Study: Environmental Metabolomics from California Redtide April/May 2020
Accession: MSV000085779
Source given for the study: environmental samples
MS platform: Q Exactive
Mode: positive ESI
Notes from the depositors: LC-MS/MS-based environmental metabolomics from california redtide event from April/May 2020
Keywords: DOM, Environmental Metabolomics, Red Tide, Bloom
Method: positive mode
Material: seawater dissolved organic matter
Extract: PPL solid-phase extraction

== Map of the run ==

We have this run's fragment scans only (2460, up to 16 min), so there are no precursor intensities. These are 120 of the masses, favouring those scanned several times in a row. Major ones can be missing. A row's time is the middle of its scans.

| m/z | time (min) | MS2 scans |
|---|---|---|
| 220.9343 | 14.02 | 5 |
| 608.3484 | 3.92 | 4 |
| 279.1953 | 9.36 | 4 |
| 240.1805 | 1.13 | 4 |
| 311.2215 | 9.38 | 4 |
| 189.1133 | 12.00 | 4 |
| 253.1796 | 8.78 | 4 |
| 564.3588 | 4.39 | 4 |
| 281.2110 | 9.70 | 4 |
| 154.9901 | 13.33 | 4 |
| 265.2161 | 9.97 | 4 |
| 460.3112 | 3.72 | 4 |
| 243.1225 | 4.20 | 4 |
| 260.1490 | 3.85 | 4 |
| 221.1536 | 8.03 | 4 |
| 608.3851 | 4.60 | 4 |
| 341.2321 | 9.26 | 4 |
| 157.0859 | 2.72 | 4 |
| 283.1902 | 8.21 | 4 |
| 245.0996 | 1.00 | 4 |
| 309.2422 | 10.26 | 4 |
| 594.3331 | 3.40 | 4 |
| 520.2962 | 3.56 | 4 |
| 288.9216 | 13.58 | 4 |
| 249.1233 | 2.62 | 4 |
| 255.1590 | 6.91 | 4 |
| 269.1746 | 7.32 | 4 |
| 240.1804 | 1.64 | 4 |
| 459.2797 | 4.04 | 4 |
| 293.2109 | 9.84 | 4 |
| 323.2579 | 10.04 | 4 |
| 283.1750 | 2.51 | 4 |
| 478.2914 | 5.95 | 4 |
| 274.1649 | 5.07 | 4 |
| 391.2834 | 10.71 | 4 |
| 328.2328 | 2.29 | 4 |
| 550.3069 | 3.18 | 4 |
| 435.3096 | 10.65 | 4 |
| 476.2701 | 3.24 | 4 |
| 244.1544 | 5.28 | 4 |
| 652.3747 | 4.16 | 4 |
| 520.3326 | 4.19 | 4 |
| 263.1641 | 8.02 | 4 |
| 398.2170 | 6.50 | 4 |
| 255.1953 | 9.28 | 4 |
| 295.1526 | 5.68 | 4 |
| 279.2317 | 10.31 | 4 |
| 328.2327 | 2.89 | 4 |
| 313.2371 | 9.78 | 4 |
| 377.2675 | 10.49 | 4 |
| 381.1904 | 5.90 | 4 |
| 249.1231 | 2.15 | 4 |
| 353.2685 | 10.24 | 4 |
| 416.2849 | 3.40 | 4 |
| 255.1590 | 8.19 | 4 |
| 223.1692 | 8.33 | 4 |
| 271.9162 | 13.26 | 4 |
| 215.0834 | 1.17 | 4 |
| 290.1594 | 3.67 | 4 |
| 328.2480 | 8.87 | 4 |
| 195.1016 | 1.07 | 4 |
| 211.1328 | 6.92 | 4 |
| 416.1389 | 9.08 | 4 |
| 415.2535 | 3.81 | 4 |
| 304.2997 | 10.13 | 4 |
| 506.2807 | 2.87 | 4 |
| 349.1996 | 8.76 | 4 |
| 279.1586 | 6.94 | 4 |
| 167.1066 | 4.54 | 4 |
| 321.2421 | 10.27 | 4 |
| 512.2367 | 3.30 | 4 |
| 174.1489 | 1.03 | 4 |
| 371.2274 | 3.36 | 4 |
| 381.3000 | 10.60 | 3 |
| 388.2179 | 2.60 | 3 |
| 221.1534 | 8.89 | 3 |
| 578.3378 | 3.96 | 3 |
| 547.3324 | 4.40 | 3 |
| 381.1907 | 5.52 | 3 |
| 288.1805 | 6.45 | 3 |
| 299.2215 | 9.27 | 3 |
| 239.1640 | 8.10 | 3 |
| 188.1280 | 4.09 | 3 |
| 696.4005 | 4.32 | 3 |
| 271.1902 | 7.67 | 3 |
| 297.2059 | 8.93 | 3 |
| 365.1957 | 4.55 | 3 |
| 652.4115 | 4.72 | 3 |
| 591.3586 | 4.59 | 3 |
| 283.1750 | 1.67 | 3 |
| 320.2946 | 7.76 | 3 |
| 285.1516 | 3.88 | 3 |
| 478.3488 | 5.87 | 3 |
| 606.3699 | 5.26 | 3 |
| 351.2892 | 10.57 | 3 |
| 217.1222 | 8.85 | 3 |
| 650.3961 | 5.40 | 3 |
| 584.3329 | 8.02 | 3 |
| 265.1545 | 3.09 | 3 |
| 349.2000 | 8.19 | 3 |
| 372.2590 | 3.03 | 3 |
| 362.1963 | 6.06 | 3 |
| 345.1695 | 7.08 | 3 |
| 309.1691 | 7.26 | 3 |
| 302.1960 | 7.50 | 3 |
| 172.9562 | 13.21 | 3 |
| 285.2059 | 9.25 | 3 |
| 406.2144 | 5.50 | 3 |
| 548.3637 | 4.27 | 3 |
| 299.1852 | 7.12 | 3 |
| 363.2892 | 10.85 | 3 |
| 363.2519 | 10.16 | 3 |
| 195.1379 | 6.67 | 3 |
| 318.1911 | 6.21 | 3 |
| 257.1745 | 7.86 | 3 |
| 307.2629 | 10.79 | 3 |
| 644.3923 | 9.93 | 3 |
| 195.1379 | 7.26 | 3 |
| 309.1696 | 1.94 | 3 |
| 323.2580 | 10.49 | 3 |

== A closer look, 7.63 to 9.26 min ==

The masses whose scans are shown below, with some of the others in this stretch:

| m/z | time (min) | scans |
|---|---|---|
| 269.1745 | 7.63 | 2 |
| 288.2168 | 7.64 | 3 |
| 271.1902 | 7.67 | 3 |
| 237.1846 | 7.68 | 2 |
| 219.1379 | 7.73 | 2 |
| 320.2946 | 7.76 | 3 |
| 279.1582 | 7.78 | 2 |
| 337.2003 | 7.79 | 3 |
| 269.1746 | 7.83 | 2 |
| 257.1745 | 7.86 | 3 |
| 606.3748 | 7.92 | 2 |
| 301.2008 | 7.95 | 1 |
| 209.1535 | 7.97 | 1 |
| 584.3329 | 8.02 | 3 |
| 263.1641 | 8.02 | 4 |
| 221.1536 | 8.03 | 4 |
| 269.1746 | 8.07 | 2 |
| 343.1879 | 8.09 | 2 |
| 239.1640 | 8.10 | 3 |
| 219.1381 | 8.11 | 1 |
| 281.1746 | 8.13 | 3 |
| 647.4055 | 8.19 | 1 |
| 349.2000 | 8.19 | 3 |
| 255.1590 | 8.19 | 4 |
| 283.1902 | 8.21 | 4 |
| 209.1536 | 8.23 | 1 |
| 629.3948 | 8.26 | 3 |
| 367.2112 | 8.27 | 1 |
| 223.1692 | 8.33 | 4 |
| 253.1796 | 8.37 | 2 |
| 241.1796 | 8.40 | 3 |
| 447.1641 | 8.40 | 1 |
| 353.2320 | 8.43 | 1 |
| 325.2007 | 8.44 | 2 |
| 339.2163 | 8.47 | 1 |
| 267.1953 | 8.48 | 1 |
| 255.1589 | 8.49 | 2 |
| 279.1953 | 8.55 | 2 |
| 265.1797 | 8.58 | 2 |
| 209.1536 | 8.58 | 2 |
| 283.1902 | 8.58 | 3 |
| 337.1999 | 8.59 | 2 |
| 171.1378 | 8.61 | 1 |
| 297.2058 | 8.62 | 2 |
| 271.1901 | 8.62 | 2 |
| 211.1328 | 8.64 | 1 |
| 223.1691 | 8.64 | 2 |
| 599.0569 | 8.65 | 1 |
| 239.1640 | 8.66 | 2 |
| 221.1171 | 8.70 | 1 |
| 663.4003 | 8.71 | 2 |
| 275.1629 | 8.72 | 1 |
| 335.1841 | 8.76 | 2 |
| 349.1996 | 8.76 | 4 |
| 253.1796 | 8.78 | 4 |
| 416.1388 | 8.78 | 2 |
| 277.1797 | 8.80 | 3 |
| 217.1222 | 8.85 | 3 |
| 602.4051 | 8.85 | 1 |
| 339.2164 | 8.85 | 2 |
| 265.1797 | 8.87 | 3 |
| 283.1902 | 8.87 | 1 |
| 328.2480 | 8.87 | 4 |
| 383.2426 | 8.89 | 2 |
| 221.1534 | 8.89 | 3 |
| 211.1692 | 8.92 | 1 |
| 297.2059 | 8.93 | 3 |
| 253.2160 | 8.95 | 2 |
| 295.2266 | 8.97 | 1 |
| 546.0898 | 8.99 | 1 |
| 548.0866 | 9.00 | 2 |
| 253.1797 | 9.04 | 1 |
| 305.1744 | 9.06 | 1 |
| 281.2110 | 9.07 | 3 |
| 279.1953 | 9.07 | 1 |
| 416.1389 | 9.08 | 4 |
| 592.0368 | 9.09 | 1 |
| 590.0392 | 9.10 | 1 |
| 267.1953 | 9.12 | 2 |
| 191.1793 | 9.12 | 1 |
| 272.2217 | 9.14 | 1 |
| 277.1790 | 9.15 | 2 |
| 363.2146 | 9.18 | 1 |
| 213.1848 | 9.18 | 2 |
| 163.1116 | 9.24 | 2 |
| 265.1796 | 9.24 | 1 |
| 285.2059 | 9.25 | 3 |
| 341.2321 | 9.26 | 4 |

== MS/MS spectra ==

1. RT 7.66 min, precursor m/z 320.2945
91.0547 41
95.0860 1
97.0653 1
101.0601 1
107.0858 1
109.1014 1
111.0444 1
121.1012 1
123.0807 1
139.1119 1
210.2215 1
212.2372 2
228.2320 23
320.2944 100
Ion C21H38NO+, likely [M]+ of C21H38NO; structure open. Class: Benzene and substituted derivatives.
Candidates for C21H38NO [M]+, with the chance of each:
  48% benzyl-(12-hydroxydodecyl)-dimethylazanium, C[N+](C)(CCCCCCCCCCCCO)Cc1ccccc1
  12% benzyl-(2-hydroxydodecyl)-dimethylazanium, CCCCCCCCCCC(O)C[N+](C)(C)Cc1ccccc1
  10% benzyl-(11-hydroxydodecyl)-dimethylazanium, CC(O)CCCCCCCCCC[N+](C)(C)Cc1ccccc1
  30% not listed
Annotated peaks:
  91.0547 = C7H7+
  212.2372 = C14H30N+
  228.2320 = C14H30NO+
  320.2944 = C21H38NO+ precursor

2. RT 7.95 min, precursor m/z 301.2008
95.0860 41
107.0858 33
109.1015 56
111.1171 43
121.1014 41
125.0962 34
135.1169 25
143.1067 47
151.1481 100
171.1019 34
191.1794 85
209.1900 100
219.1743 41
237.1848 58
Ion C16H29O5+, likely [M+H]+ of C16H28O5; structure open.
Annotated peaks:
  95.0860 = C7H11+
  107.0858 = C8H11+
  109.1015 = C8H13+
  111.1171 = C8H15+
  125.0962 = C8H13O+
  143.1067 = C8H15O2+
  151.1481 = C11H19+
  171.1019 = C9H15O3+
  191.1794 = C14H23+
  209.1900 = C14H25O+
  219.1743 = C15H23O+
  237.1848 = C15H25O2+

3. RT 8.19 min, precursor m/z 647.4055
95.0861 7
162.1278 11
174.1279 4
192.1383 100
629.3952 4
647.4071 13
Candidate ion formulas, none certain: C39H55N2O6+, score 0.77. If right, neutral C39H54N2O6, [M+H]+. Assuming C39H55N2O6+: assigned product ions: 629.3952 C39H53N2O5+, 192.1383 C12H18NO+, 174.1279 C12H16N+, 162.1278 C11H16N+, 95.0861 C7H11+.

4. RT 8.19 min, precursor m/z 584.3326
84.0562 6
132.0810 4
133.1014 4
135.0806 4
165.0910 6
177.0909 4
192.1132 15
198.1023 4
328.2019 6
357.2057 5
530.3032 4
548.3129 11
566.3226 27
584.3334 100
Composition C32H46N3O7+; not identified further.
Candidates for C32H45N3O7 [M+H]+, with the chance of each:
  10% CCNC(CCC1=CCNC(N)=C1)COc1cc(C2CC(O)CC(CCc3ccc(O)c(OC)c3)O2)cc(OC)c1O
  90% not listed
Annotated peaks:
  84.0562 = C3H6N3+
  132.0810 = C9H10N+
  165.0910 = C10H13O2+
  177.0909 = C11H13O2+
  192.1132 = C10H14N3O+
  198.1023 = C12H12N3+
  328.2019 = C19H26N3O2+
  357.2057 = C20H27N3O3+•
  530.3032 = C32H40N3O4+
  548.3129 = C32H42N3O5+
  566.3226 = C32H44N3O6+
  584.3334 = C32H46N3O7+ precursor

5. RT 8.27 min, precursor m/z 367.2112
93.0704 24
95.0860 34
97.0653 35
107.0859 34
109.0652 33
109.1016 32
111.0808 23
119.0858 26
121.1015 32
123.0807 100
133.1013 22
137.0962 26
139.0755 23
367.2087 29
Ion formula probably C20H31O6+.
Annotated peaks:
  93.0704 = C7H9+
  95.0860 = C7H11+
  97.0653 = C6H9O+
  107.0859 = C8H11+
  109.0652 = C7H9O+
  109.1016 = C8H13+
  111.0808 = C7H11O+
  119.0858 = C9H11+
  139.0755 = C8H11O2+
  367.2087 = C20H31O6+ precursor

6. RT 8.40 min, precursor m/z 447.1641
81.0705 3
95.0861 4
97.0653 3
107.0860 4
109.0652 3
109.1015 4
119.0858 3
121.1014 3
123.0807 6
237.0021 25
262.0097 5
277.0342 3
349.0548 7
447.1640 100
Low-mass fragments fit 119.0858 C9H11+, 109.1015 C8H13+, 109.0652 C7H9O+, 107.0860 C8H11+, 97.0653 C6H9O+, 95.0861 C7H11+, 81.0705 C6H9+.

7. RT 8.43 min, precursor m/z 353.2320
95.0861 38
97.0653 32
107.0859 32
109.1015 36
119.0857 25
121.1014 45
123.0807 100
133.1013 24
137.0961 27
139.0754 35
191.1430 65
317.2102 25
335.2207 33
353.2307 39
Composition C20H33O5+; not identified further.
Annotated peaks:
  95.0861 = C7H11+
  97.0653 = C6H9O+
  107.0859 = C8H11+
  109.1015 = C8H13+
  119.0857 = C9H11+
  139.0754 = C8H11O2+
  191.1430 = C13H19O+
  353.2307 = C20H33O5+ precursor

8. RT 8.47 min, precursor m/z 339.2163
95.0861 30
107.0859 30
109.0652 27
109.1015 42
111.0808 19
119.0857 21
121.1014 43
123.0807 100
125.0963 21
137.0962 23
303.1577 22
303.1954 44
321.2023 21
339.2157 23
Composition C19H31O5+; not identified further.
Annotated peaks:
  95.0861 = C7H11+
  107.0859 = C8H11+
  109.0652 = C7H9O+
  109.1015 = C8H13+
  111.0808 = C7H11O+
  119.0857 = C9H11+
  125.0963 = C8H13O+
  303.1954 = C19H27O3+
  339.2157 = C19H31O5+ precursor

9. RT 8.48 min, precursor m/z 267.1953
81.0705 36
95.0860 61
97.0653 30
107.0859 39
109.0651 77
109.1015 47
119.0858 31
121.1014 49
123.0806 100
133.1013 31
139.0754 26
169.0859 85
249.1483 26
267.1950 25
Composition C16H27O3+; not identified further.
Annotated peaks:
  81.0705 = C6H9+
  95.0860 = C7H11+
  97.0653 = C6H9O+
  107.0859 = C8H11+
  109.0651 = C7H9O+
  109.1015 = C8H13+
  119.0858 = C9H11+
  139.0754 = C8H11O2+
  169.0859 = C9H13O3+
  267.1950 = C16H27O3+ precursor

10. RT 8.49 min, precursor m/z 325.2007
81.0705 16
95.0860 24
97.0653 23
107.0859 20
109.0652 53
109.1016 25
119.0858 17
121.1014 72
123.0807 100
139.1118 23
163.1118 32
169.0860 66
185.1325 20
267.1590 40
Composition C18H29O5+; not identified further.
Annotated peaks:
  81.0705 = C6H9+
  95.0860 = C7H11+
  97.0653 = C6H9O+
  107.0859 = C8H11+
  109.0652 = C7H9O+
  109.1016 = C8H13+
  119.0858 = C9H11+
  139.1118 = C9H15O+
  163.1118 = C11H15O+
  169.0860 = C9H13O3+
  267.1590 = C15H23O4+

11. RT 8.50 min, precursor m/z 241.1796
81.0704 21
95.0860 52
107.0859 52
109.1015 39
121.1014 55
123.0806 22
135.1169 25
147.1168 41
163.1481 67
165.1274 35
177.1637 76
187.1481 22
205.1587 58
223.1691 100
Ion C14H25O3+, likely [M+H]+ of C14H24O3; structure open.
Annotated peaks:
  81.0704 = C6H9+
  95.0860 = C7H11+
  107.0859 = C8H11+
  109.1015 = C8H13+
  147.1168 = C11H15+
  163.1481 = C12H19+
  165.1274 = C11H17O+
  177.1637 = C13H21+
  187.1481 = C14H19+
  205.1587 = C14H21O+
  223.1691 = C14H23O2+

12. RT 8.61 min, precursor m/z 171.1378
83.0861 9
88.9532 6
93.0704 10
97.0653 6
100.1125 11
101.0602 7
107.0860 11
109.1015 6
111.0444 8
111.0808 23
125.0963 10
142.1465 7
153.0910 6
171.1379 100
Ion C10H19O2+, likely [M+H]+ of C10H18O2; structure open.
Annotated peaks:
  83.0861 = C6H11+
  93.0704 = C7H9+
  97.0653 = C6H9O+
  101.0602 = C5H9O2+
  107.0860 = C8H11+
  109.1015 = C8H13+
  111.0808 = C7H11O+
  125.0963 = C8H13O+
  171.1379 = C10H19O2+ precursor

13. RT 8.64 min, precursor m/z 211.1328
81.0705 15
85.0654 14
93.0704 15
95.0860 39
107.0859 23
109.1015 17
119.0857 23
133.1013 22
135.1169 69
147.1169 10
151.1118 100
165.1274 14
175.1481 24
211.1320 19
Ion C12H19O3+, likely [M+H]+ of C12H18O3; structure open.
Annotated peaks:
  81.0705 = C6H9+
  85.0654 = C5H9O+
  93.0704 = C7H9+
  95.0860 = C7H11+
  107.0859 = C8H11+
  109.1015 = C8H13+
  119.0857 = C9H11+
  147.1169 = C11H15+
  151.1118 = C10H15O+
  165.1274 = C11H17O+
  211.1320 = C12H19O3+ precursor

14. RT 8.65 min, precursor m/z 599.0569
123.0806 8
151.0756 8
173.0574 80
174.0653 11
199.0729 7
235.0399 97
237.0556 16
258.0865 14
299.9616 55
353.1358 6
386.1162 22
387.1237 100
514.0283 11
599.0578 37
Low-mass fragments fit 151.0756 C9H11O2+.

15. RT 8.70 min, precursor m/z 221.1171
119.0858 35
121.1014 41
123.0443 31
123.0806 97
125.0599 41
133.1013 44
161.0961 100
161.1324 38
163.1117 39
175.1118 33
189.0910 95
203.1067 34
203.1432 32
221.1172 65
Composition C13H17O3+; not identified further. May be an in-source fragment.
Annotated peaks:
  119.0858 = C9H11+
  123.0443 = C7H7O2+
  125.0599 = C7H9O2+
  161.0961 = C11H13O+
  163.1117 = C11H15O+
  175.1118 = C12H15O+
  189.0910 = C12H13O2+
  203.1067 = C13H15O2+
  221.1172 = C13H17O3+ precursor

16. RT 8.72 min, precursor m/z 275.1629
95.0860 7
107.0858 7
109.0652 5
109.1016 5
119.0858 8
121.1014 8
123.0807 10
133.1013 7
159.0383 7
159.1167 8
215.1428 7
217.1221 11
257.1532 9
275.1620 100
Losses from the precursor: H2O to 257.1532, C2H4O2 to 215.1428. Low-mass fragments fit 119.0858 C9H11+, 109.1016 C8H13+, 109.0652 C7H9O+, 107.0858 C8H11+, 95.0860 C7H11+.

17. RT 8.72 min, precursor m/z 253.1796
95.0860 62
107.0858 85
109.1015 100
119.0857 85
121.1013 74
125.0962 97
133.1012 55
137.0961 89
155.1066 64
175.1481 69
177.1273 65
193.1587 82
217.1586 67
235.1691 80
Ion C15H25O3+, likely [M+H]+ of C15H24O3; structure open.
Annotated peaks:
  95.0860 = C7H11+
  107.0858 = C8H11+
  109.1015 = C8H13+
  119.0857 = C9H11+
  125.0962 = C8H13O+
  155.1066 = C9H15O2+
  175.1481 = C13H19+
  177.1273 = C12H17O+
  193.1587 = C13H21O+
  217.1586 = C15H21O+
  235.1691 = C15H23O2+

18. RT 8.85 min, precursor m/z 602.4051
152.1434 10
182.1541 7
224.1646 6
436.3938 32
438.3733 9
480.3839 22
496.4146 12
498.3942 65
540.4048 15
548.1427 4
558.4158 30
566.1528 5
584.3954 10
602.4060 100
Ion formula probably C35H56NO7+.
Annotated peaks:
  152.1434 = C10H18N+
  182.1541 = C11H20NO+
  224.1646 = C13H22NO2+
  436.3938 = C31H50N+
  438.3733 = C30H48NO+
  480.3839 = C32H50NO2+
  498.3942 = C32H52NO3+
  540.4048 = C34H54NO4+
  558.4158 = C34H56NO5+
  584.3954 = C35H54NO6+
  602.4060 = C35H56NO7+ precursor

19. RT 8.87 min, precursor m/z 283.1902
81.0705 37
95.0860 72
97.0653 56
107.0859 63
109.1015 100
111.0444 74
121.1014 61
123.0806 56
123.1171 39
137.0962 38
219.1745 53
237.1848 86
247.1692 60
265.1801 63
Composition C16H27O4+; not identified further.
Annotated peaks:
  81.0705 = C6H9+
  95.0860 = C7H11+
  97.0653 = C6H9O+
  107.0859 = C8H11+
  109.1015 = C8H13+
  111.0444 = C6H7O2+
  123.1171 = C9H15+
  219.1745 = C15H23O+
  237.1848 = C15H25O2+
  247.1692 = C16H23O2+
  265.1801 = C16H25O3+

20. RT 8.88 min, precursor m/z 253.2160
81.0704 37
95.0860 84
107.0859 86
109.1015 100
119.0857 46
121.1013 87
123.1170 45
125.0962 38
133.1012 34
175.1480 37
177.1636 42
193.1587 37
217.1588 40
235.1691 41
Composition C16H29O2+; not identified further.
Annotated peaks:
  81.0704 = C6H9+
  95.0860 = C7H11+
  107.0859 = C8H11+
  109.1015 = C8H13+
  119.0857 = C9H11+
  123.1170 = C9H15+
  125.0962 = C8H13O+
  175.1480 = C13H19+
  177.1636 = C13H21+
  193.1587 = C13H21O+

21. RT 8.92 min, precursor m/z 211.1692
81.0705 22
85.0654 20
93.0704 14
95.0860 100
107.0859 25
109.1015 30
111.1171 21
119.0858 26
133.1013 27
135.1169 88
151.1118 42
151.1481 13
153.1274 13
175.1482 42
Ion C13H23O2+, likely [M+H]+ of C13H22O2; structure open.
Annotated peaks:
  81.0705 = C6H9+
  85.0654 = C5H9O+
  93.0704 = C7H9+
  95.0860 = C7H11+
  107.0859 = C8H11+
  109.1015 = C8H13+
  111.1171 = C8H15+
  151.1118 = C10H15O+
  151.1481 = C11H19+
  153.1274 = C10H17O+
  175.1482 = C13H19+

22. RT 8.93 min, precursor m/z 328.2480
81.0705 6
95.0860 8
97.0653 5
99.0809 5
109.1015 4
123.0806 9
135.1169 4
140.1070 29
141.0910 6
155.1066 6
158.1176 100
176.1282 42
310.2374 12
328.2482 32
Level 3: C18H33NO4 | [M+H]+ | C1CCCCC(C)OC(=O)CC(O)C(CC(C)C)NC(=O)CC1 or isomer.
Annotated peaks:
  140.1070 = C8H14NO+
  158.1176 = C8H16NO2+
  176.1282 = C8H18NO3+
  328.2482 = C18H34NO4+ precursor

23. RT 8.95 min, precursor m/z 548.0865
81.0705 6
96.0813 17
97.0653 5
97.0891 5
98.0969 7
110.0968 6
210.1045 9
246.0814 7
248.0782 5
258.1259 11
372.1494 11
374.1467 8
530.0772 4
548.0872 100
Losses from the precursor: H2O to 530.0772. Low-mass fragments fit 110.0968 C7H12N+, 98.0969 C6H12N+, 97.0653 C6H9O+, 96.0813 C6H10N+, 81.0705 C6H9+.

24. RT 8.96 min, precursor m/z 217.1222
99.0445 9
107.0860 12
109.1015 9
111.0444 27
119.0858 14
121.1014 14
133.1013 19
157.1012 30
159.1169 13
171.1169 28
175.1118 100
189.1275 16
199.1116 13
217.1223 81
Composition C14H17O2+; not identified further.
Annotated peaks:
  99.0445 = C5H7O2+
  107.0860 = C8H11+
  109.1015 = C8H13+
  111.0444 = C6H7O2+
  119.0858 = C9H11+
  157.1012 = C12H13+
  159.1169 = C12H15+
  171.1169 = C13H15+
  175.1118 = C12H15O+
  189.1275 = C13H17O+
  199.1116 = C14H15O+
  217.1223 = C14H17O2+ precursor

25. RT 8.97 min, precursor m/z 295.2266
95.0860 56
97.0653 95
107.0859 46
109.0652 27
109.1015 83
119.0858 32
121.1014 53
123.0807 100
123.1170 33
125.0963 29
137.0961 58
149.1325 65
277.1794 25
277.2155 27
Composition C18H31O3+; not identified further.
Annotated peaks:
  95.0860 = C7H11+
  97.0653 = C6H9O+
  107.0859 = C8H11+
  109.0652 = C7H9O+
  109.1015 = C8H13+
  119.0858 = C9H11+
  123.1170 = C9H15+
  125.0963 = C8H13O+
  149.1325 = C11H17+

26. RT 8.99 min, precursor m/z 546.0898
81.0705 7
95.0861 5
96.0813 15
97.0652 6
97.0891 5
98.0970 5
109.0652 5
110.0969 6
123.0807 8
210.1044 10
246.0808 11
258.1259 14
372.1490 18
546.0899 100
Low-mass fragments fit 110.0969 C7H12N+, 109.0652 C7H9O+, 98.0970 C6H12N+, 97.0652 C6H9O+, 96.0813 C6H10N+, 95.0861 C7H11+, 81.0705 C6H9+.

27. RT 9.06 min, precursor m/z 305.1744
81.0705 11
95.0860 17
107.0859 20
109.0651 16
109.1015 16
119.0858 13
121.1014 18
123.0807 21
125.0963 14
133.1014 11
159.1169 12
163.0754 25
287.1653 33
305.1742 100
Composition C18H25O4+; not identified further.
Annotated peaks:
  81.0705 = C6H9+
  95.0860 = C7H11+
  107.0859 = C8H11+
  109.0651 = C7H9O+
  109.1015 = C8H13+
  119.0858 = C9H11+
  125.0963 = C8H13O+
  159.1169 = C12H15+
  163.0754 = C10H11O2+
  287.1653 = C18H23O3+
  305.1742 = C18H25O4+ precursor

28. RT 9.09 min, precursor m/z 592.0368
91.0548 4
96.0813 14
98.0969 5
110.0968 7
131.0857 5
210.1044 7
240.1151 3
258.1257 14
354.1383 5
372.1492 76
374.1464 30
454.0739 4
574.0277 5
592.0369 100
Low-mass fragments fit 131.0857 C10H11+, 110.0968 C7H12N+, 98.0969 C6H12N+, 96.0813 C6H10N+.

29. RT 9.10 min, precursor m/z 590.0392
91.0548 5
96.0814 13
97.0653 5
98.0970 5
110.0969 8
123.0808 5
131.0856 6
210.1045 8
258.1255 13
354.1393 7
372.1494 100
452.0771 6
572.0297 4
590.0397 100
Low-mass fragments fit 131.0856 C10H11+, 110.0969 C7H12N+, 98.0970 C6H12N+, 97.0653 C6H9O+, 96.0814 C6H10N+.

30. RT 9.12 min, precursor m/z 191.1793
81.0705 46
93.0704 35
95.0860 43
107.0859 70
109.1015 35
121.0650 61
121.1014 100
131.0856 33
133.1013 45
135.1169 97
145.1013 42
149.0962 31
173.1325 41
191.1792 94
Composition C14H23+; not identified further.
Annotated peaks:
  81.0705 = C6H9+
  93.0704 = C7H9+
  95.0860 = C7H11+
  107.0859 = C8H11+
  109.1015 = C8H13+
  191.1792 = C14H23+ precursor

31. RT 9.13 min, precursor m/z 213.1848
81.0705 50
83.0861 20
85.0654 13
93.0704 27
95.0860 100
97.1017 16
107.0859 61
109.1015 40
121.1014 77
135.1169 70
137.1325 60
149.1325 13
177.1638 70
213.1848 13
Ion C13H25O2+, likely [M+H]+ of C13H24O2; structure open.
Annotated peaks:
  81.0705 = C6H9+
  83.0861 = C6H11+
  85.0654 = C5H9O+
  93.0704 = C7H9+
  95.0860 = C7H11+
  97.1017 = C7H13+
  107.0859 = C8H11+
  109.1015 = C8H13+
  137.1325 = C10H17+
  149.1325 = C11H17+
  177.1638 = C13H21+
  213.1848 = C13H25O2+ precursor

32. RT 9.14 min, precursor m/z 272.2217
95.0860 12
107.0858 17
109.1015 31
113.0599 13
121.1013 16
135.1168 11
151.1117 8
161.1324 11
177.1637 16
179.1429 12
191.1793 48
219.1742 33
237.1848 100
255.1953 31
Ion C15H30NO3+, likely [M+NH4]+ of C15H26O3; structure open.
Annotated peaks:
  95.0860 = C7H11+
  107.0858 = C8H11+
  109.1015 = C8H13+
  113.0599 = C6H9O2+
  161.1324 = C12H17+
  177.1637 = C13H21+
  179.1429 = C12H19O+
  191.1793 = C14H23+
  219.1742 = C15H23O+
  237.1848 = C15H25O2+
  255.1953 = C15H27O3+

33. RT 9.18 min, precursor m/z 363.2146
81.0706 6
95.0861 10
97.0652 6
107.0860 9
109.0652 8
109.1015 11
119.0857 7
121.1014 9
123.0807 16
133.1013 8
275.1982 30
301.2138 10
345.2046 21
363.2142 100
Composition C19H32NaO5+; not identified further. This ion alone may not settle the call.
Annotated peaks:
  81.0706 = C6H9+
  95.0861 = C7H11+
  97.0652 = C6H9O+
  107.0860 = C8H11+
  109.0652 = C7H9O+
  109.1015 = C8H13+
  119.0857 = C9H11+
  275.1982 = C16H28NaO2+
  301.2138 = C18H30NaO2+
  345.2046 = C19H30NaO4+
  363.2142 = C19H32NaO5+ precursor

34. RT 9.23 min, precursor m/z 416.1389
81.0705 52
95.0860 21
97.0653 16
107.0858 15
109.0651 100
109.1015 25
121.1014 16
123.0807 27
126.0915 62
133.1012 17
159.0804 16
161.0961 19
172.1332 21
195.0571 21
Ion formula probably C20H28Cl2NO4+. This ion alone may not settle the call.
Annotated peaks:
  81.0705 = C6H9+
  95.0860 = C7H11+
  97.0653 = C6H9O+
  107.0858 = C8H11+
  109.0651 = C7H9O+
  109.1015 = C8H13+
  126.0915 = C7H12NO+
  159.0804 = C11H11O+
  161.0961 = C11H13O+
  172.1332 = C9H18NO2+
  195.0571 = C11H12ClO+

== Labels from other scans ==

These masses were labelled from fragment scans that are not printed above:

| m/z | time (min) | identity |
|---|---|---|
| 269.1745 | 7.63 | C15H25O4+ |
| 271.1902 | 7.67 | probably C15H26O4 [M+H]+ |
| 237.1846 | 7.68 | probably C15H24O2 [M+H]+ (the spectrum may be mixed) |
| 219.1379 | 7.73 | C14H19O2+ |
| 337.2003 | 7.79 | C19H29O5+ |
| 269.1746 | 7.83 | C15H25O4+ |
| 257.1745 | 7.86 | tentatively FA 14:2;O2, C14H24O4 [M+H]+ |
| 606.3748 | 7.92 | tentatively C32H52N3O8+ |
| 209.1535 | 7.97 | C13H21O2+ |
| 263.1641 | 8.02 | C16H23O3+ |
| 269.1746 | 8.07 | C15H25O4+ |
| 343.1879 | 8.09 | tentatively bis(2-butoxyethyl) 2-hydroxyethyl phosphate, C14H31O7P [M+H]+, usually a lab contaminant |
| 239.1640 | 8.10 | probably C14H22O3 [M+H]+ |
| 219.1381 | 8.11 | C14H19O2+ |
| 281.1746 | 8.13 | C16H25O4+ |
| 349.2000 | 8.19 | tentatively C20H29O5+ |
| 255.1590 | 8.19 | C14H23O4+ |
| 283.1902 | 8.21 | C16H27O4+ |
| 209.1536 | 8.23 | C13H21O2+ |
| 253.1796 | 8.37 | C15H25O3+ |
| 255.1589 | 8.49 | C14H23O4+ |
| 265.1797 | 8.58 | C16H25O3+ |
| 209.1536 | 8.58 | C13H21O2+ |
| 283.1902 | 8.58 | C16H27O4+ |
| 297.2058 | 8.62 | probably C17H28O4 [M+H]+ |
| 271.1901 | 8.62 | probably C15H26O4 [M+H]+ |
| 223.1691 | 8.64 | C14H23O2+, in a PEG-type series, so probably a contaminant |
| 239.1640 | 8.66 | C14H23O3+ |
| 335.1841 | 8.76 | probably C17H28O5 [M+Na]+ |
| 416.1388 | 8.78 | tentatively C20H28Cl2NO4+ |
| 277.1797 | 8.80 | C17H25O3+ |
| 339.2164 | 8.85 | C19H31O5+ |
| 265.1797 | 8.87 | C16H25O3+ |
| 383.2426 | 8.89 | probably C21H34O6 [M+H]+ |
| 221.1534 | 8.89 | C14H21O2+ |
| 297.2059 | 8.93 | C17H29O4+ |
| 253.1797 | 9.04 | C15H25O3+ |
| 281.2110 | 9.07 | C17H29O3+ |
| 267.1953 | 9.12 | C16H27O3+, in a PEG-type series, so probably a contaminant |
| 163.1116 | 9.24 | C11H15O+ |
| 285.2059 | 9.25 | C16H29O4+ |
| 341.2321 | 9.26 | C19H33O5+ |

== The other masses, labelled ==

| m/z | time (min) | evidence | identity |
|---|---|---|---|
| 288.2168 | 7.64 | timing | probably [M+NH4]+ of the molecule that gives 271.1902 (C15H26O4) |
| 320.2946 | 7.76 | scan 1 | probably C21H38NO [M]+ |
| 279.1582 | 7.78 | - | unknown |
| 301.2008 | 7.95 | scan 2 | probably C16H28O5 [M+H]+ |
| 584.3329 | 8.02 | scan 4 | C32H46N3O7+ |
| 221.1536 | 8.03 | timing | probably [M+H-H2O]+ of the molecule that gives 239.1640 (C14H22O3) |
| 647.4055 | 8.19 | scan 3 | unknown |
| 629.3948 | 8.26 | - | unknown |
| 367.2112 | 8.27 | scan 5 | tentatively C20H31O6+ |
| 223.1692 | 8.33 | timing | probably [M+H-H2O]+ of the molecule that gives 241.1796 (C14H24O3) |
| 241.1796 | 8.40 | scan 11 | probably C14H24O3 [M+H]+ |
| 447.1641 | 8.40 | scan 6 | unknown |
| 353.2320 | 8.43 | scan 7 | C20H33O5+ |
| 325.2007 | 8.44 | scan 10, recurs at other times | C18H29O5+ (perhaps background, or a peak's tail) |
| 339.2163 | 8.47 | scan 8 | C19H31O5+ |
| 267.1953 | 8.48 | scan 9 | C16H27O3+, in a PEG-type series, so probably a contaminant |
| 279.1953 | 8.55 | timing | probably [M+H-H2O]+ of the molecule that gives 297.2058 (C17H28O4) |
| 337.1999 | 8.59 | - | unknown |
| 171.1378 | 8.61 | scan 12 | probably C10H18O2 [M+H]+ |
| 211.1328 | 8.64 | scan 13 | probably C12H18O3 [M+H]+ |
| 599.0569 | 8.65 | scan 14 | unknown |
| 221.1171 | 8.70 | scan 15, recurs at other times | C13H17O3+ (perhaps background, or a peak's tail) |
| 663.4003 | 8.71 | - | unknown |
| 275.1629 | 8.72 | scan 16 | unknown |
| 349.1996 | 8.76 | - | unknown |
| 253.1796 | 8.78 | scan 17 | probably C15H24O3 [M+H]+ |
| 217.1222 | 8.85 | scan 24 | C14H17O2+ |
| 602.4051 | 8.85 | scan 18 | tentatively C35H56NO7+ |
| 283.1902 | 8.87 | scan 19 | C16H27O4+ |
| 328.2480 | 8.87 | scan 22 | tentatively CC(C)CC1NC(=O)CCCCCCCC(C)OC(=O)CC1O or an isomer, C18H33NO4 [M+H]+ |
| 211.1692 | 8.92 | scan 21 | probably C13H22O2 [M+H]+ |
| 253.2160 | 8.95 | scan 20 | C16H29O2+ |
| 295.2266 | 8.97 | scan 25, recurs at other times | C18H31O3+ (perhaps background, or a peak's tail) |
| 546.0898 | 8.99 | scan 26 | unknown |
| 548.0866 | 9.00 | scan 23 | unknown |
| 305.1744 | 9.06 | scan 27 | C18H25O4+ |
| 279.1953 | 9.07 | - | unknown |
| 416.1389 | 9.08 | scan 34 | tentatively C20H28Cl2NO4+ |
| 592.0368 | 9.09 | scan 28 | unknown |
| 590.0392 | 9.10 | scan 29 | unknown |
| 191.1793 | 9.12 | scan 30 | C14H23+ |
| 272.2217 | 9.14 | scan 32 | probably C15H26O3 [M+NH4]+ |
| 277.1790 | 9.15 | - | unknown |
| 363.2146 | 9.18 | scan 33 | probably C19H32NaO5+ |
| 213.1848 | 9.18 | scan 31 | probably C13H24O2 [M+H]+ |
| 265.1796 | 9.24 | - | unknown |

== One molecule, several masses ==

- At 7.67 min, 2 masses probably come from one molecule, C15H26O4: 271.1902 [M+H]+ and 288.2168 [M+NH4]+.
- At 8.10 min, 2 masses probably come from one molecule, C14H22O3: 239.1640 [M+H]+ and 221.1536 [M+H-H2O]+.
- At 8.40 min, 2 masses probably come from one molecule, C14H24O3: 241.1796 [M+H]+ and 223.1692 [M+H-H2O]+.
- At 8.62 min, 2 masses probably come from one molecule, C17H28O4: 297.2058 [M+H]+ and 279.1953 [M+H-H2O]+.